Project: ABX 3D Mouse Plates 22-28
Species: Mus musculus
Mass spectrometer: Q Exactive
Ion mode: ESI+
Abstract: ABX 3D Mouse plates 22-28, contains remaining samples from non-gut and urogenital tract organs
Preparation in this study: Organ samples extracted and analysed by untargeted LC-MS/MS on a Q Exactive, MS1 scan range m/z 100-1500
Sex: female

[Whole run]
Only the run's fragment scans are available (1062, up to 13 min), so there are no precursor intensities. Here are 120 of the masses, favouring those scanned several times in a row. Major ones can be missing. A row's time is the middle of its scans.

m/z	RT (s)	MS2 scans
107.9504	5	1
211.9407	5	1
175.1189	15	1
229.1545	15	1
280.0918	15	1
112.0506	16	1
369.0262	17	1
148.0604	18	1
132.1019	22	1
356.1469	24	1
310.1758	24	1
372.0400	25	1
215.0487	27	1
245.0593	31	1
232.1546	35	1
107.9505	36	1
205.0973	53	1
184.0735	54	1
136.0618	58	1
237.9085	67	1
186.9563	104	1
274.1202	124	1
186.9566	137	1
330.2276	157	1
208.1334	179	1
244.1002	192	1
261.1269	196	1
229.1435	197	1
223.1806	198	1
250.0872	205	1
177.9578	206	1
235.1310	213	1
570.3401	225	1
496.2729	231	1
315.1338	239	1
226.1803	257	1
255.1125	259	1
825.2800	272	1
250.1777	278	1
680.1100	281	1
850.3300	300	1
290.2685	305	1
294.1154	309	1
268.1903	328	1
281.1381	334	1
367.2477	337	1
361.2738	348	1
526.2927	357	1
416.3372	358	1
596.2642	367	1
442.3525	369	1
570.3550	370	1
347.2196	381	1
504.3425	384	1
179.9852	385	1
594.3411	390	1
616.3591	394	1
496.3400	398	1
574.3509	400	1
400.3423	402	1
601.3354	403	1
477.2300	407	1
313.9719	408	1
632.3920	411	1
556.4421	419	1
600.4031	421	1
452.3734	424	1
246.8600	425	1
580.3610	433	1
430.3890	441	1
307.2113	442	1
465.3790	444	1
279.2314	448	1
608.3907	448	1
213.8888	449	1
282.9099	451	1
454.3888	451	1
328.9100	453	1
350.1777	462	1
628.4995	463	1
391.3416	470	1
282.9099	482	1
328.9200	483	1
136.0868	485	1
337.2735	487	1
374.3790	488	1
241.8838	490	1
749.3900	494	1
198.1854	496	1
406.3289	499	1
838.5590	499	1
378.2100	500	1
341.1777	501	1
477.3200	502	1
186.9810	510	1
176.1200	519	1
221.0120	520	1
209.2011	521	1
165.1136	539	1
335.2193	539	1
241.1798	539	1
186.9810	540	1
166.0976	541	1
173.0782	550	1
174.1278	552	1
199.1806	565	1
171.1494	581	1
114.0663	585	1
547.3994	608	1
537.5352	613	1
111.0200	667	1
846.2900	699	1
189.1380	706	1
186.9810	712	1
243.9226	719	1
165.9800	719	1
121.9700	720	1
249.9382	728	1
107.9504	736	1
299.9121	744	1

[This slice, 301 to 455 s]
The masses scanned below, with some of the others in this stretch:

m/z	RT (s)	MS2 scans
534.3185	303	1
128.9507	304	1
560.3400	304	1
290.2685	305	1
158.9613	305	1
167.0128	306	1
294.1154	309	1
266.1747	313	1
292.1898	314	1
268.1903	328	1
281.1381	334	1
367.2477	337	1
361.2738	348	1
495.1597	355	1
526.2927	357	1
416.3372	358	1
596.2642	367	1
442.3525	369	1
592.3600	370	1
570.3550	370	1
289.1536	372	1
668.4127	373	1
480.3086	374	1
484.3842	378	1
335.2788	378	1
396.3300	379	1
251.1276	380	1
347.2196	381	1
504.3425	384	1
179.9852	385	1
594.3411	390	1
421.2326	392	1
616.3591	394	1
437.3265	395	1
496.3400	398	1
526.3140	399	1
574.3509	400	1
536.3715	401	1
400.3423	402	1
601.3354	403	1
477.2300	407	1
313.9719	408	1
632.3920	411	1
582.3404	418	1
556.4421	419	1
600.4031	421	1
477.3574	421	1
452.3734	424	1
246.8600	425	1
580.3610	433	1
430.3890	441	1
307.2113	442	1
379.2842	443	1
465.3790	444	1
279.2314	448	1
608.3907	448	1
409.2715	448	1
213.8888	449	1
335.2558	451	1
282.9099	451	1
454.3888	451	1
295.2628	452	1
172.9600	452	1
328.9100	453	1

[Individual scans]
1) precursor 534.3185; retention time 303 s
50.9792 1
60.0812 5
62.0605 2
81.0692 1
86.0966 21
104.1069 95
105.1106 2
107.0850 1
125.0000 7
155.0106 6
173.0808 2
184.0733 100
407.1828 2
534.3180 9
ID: Likely the lipid PC 18:2 (C26H48NO8P, [M+H]+).
Assigned peaks:
60.0812 = C3H10N+
86.0966 = C5H12N+
104.1069 = C5H14NO+
125.0000 = C2H6O4P+
155.0106 = C3H8O5P+
184.0733 = C5H15NO4P+
534.3180 = C26H49NO8P+ precursor

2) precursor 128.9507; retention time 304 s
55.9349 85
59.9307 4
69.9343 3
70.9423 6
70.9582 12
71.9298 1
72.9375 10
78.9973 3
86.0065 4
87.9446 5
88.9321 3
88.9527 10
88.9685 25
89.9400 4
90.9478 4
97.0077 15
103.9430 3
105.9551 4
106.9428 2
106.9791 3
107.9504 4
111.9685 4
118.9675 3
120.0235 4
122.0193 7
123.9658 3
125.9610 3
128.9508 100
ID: Reads as inorganic or metal-containing ion.

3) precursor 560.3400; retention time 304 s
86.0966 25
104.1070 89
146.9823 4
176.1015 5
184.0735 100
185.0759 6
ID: Low-mass fragments fit 104.1070 C5H14NO+, 86.0966 C5H12N+. Often a marker: 104.1070 (choline); isomers are possible.

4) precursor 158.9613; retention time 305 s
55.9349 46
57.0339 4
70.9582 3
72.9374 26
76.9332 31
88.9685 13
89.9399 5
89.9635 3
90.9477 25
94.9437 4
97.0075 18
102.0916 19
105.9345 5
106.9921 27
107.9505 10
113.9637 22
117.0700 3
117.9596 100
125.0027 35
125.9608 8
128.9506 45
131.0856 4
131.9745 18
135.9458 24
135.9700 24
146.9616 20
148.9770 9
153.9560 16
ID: Reads as salt cluster ion.

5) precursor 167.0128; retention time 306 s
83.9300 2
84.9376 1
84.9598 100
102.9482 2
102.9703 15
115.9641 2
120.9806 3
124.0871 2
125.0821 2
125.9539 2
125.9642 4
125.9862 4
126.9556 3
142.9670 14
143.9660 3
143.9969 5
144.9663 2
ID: Reads as inorganic or metal-containing ion.

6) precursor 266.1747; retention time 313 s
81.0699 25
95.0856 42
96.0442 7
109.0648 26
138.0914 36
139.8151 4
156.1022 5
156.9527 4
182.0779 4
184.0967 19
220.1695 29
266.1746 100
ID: The ion is C15H24NO3+.
Assigned peaks:
81.0699 = C6H9+ (loss of C9H15NO3)
95.0856 = C7H11+ (loss of C8H13NO3)
96.0442 = C5H6NO+ (loss of C10H18O2)
109.0648 = C7H9O+ (loss of C8H15NO2)
138.0914 = C8H12NO+ (loss of C7H12O2)
156.1022 = C8H14NO2+ (loss of C7H10O)
184.0967 = C9H14NO3+ (loss of C6H10)
220.1695 = C14H22NO+ (loss of CH2O2)
266.1746 = C15H24NO3+ precursor

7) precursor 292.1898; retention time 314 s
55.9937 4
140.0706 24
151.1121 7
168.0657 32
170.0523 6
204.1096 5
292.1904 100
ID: Low-mass fragments fit 168.0657 C8H10NO3+, 151.1121 C10H15O+, 140.0706 C7H10NO2+. Formula candidates: C17H26NO3+ 0.22.

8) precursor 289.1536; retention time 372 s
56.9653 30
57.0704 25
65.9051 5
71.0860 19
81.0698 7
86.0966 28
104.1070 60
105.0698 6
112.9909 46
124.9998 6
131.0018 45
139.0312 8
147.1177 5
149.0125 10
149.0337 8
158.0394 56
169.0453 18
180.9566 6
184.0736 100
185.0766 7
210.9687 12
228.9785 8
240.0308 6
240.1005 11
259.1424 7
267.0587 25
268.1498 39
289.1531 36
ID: Low-mass fragments fit 105.0698 C8H9+, 104.1070 C5H14NO+, 86.0966 C5H12N+, 81.0698 C6H9+, 71.0860 C5H11+, 57.0704 C4H9+. Often a marker: 104.1070 (choline); isomers are possible.

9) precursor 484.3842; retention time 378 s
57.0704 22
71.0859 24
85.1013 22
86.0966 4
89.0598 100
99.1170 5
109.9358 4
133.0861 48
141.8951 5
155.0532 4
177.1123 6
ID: [M+NH4]+ of C24H50O8; a weak lead is CCCCCCCCCCOCCOCCOCCOCCOCCOCCOCCO or something close to it.
Assigned peaks:
57.0704 = C4H9+
71.0859 = C5H11+
85.1013 = C6H13+
89.0598 = C4H9O2+
99.1170 = C7H15+
133.0861 = C6H13O3+
177.1123 = C8H17O4+

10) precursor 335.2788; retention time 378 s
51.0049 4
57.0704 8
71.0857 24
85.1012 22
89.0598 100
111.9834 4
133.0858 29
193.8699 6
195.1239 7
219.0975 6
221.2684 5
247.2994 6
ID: [M+H]+ of C18H38O5; a weak lead is 2-[2-[2-(2-decoxyethoxy)ethoxy]ethoxy]ethanol, CCCCCCCCCCOCCOCCOCCOCCO or something close to it.
Assigned peaks:
57.0704 = C4H9+
71.0857 = C5H11+
85.1012 = C6H13+

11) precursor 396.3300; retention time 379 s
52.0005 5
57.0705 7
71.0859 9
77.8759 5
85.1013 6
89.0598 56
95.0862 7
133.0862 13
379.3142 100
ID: Low-mass fragments fit 133.0862 C6H13O3+, 95.0862 C7H11+, 89.0598 C4H9O2+, 85.1013 C6H13+, 71.0859 C5H11+, 57.0705 C4H9+. Often a marker: 89.0598 (polyethylene glycol unit); isomers are possible.

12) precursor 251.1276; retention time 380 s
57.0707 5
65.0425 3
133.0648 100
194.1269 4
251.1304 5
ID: Likely formula C14H18O4 ([M+H]+, ion C14H19O4+).
Assigned peaks:
57.0707 = C4H9+ (loss of C10H10O4)
133.0648 = C9H9O+ (loss of C5H10O3)
251.1304 = C14H19O4+ precursor

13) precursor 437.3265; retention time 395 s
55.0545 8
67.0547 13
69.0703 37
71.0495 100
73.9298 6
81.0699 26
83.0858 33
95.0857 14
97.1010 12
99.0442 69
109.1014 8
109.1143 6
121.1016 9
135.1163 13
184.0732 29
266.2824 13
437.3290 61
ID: Tentative composition C26H45O5+.
Assigned peaks:
55.0545 = C4H7+
67.0547 = C5H7+
69.0703 = C5H9+
71.0495 = C4H7O+
81.0699 = C6H9+
83.0858 = C6H11+
95.0857 = C7H11+
97.1010 = C7H13+
99.0442 = C5H7O2+
109.1014 = C8H13+
121.1016 = C9H13+
135.1163 = C10H15+
437.3290 = C26H45O5+ precursor

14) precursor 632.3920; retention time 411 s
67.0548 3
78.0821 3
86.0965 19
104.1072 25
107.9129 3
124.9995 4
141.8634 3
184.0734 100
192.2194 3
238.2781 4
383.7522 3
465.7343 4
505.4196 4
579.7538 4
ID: Low-mass fragments fit 104.1072 C5H14NO+, 86.0965 C5H12N+. Often a marker: 104.1072 (choline); isomers are possible. Formula candidates: C32H59NO9P+ 0.47.

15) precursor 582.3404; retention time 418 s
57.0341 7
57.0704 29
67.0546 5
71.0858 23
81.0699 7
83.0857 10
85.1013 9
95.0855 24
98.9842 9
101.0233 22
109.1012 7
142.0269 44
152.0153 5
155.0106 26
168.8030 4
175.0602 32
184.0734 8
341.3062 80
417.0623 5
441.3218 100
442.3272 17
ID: The ion is C27H53NO10P+.
Assigned peaks:
57.0341 = C3H5O+
57.0704 = C4H9+
67.0546 = C5H7+
71.0858 = C5H11+
81.0699 = C6H9+
83.0857 = C6H11+
85.1013 = C6H13+
95.0855 = C7H11+
98.9842 = H4O4P+
101.0233 = C4H5O3+
109.1012 = C8H13+
142.0269 = C2H9NO4P+
155.0106 = C3H8O5P+
175.0602 = C7H11O5+
184.0734 = C5H15NO4P+
341.3062 = C21H41O3+
441.3218 = C25H45O6+ (loss of C2H8NO4P)

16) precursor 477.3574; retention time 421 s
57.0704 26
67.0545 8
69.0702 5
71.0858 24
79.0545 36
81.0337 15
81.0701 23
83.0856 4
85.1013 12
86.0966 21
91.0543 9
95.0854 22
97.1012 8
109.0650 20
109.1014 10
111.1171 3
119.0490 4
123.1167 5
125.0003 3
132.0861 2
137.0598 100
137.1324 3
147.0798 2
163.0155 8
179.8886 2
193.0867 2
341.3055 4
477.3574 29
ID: Precursor ion composition C29H49O5+; no structure assigned.
Assigned peaks:
57.0704 = C4H9+
67.0545 = C5H7+
69.0702 = C5H9+
71.0858 = C5H11+
79.0545 = C6H7+
81.0337 = C5H5O+
81.0701 = C6H9+
83.0856 = C6H11+
85.1013 = C6H13+
91.0543 = C7H7+
95.0854 = C7H11+
97.1012 = C7H13+
109.0650 = C7H9O+
109.1014 = C8H13+
119.0490 = C8H7O+
123.1167 = C9H15+
137.0598 = C8H9O2+
341.3055 = C21H41O3+ (loss of C8H8O2)
477.3574 = C29H49O5+ precursor

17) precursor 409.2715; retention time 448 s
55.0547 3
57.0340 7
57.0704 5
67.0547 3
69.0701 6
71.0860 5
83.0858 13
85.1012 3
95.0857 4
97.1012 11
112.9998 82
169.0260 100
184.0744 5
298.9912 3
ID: Likely formula C20H41O6P ([M+H]+, ion C20H42O6P+).
Possible structures for C20H41O6P [M+H]+ (probability):
CCCCCCCCCCCCCCCC1OCC(COP(=O)(O)OC)O1 (in silico) 0.19
something else 0.81
Assigned peaks:
57.0340 = C3H5O+
57.0704 = C4H9+
69.0701 = C5H9+
71.0860 = C5H11+
83.0858 = C6H11+
97.1012 = C7H13+
112.9998 = CH6O4P+
169.0260 = C4H10O5P+

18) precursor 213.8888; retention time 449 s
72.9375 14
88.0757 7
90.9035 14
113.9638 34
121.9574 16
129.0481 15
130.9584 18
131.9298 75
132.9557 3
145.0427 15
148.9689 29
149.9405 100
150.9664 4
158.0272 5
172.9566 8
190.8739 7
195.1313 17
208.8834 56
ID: Reads as inorganic or metal-containing ion.

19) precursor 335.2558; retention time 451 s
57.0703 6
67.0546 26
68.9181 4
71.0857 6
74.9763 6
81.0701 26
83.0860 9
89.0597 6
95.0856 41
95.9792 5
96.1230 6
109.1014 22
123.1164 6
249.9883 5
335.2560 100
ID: Tentative composition C19H36NaO3+.
Assigned peaks:
57.0703 = C4H9+
67.0546 = C5H7+
71.0857 = C5H11+
81.0701 = C6H9+
83.0860 = C6H11+
95.0856 = C7H11+
109.1014 = C8H13+
123.1164 = C9H15+
335.2560 = C19H36NaO3+ precursor

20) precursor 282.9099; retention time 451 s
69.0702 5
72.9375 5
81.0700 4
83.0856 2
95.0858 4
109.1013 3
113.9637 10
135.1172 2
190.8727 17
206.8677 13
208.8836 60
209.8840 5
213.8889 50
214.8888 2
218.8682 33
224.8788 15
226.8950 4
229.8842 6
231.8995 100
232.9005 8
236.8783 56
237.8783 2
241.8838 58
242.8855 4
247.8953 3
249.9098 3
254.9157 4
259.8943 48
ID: Reads as inorganic or metal-containing ion.

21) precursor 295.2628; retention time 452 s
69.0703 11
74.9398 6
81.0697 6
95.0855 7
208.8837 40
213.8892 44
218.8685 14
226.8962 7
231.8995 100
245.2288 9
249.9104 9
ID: The ion is C19H35O2+. A better scan would help confirm this. Much of the strong signal is not assigned to this ion.

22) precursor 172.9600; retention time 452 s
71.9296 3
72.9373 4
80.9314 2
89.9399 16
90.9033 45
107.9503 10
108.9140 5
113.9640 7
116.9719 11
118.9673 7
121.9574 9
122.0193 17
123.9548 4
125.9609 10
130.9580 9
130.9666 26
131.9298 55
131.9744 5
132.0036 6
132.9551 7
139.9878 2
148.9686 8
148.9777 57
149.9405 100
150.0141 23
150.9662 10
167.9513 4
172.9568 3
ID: Reads as inorganic or metal-containing ion.

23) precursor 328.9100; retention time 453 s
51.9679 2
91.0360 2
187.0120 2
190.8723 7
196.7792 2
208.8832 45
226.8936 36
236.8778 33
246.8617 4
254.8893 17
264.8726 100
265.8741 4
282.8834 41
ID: Reads as inorganic or metal-containing ion.

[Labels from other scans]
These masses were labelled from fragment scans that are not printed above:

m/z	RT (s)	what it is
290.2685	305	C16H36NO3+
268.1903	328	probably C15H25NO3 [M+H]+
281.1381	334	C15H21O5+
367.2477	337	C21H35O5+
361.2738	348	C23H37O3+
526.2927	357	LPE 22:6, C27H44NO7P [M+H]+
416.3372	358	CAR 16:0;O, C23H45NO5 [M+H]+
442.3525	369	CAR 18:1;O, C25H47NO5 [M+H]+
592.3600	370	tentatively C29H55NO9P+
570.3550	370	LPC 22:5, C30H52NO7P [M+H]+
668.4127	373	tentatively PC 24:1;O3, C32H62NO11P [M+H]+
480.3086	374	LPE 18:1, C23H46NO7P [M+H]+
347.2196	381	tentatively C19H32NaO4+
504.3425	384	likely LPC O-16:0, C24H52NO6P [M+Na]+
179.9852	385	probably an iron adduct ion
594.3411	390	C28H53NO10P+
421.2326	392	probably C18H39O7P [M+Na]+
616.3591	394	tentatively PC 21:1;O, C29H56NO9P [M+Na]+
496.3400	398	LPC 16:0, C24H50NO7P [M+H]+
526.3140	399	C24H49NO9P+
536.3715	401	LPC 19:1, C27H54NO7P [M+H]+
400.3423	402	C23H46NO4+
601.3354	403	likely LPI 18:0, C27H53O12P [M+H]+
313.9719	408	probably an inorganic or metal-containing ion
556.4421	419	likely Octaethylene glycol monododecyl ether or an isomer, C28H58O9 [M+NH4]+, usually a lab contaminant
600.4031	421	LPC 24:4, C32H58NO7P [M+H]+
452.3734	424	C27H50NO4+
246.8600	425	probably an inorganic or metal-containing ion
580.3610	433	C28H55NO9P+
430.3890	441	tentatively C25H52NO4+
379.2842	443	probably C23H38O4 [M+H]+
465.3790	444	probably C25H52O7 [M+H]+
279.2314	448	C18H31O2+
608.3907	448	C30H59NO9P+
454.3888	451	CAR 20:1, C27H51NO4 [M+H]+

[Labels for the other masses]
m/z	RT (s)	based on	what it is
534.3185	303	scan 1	likely PC 18:2, C26H48NO8P [M+H]+
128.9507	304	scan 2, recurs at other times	probably an inorganic or metal-containing ion (perhaps background, or a peak's tail)
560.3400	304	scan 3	unknown
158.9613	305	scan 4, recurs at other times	probably a salt cluster ion (perhaps background, or a peak's tail)
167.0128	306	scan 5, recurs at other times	probably an inorganic or metal-containing ion (perhaps background, or a peak's tail)
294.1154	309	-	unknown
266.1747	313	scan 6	C15H24NO3+
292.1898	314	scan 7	unknown
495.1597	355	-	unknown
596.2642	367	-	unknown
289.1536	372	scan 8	unknown
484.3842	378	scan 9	tentatively CCCCCCCCCCOCCOCCOCCOCCOCCOCCOCCO or an isomer, C24H50O8 [M+NH4]+, usually a lab contaminant
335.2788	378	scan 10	tentatively 2-[2-[2-(2-decoxyethoxy)ethoxy]ethoxy]ethanol or an isomer, C18H38O5 [M+H]+, usually a lab contaminant
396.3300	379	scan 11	unknown
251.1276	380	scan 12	probably C14H18O4 [M+H]+
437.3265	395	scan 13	tentatively C26H45O5+
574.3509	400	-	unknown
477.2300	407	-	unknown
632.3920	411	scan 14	unknown
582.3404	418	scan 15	C27H53NO10P+
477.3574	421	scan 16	C29H49O5+
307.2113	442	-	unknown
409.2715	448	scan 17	probably C20H41O6P [M+H]+
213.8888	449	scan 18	probably an inorganic or metal-containing ion
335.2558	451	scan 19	tentatively C19H36NaO3+
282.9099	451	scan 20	probably an inorganic or metal-containing ion
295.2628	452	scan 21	probably C19H35O2+ (the spectrum may be mixed)
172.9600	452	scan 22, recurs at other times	probably an inorganic or metal-containing ion (perhaps background, or a peak's tail)
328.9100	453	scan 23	probably an inorganic or metal-containing ion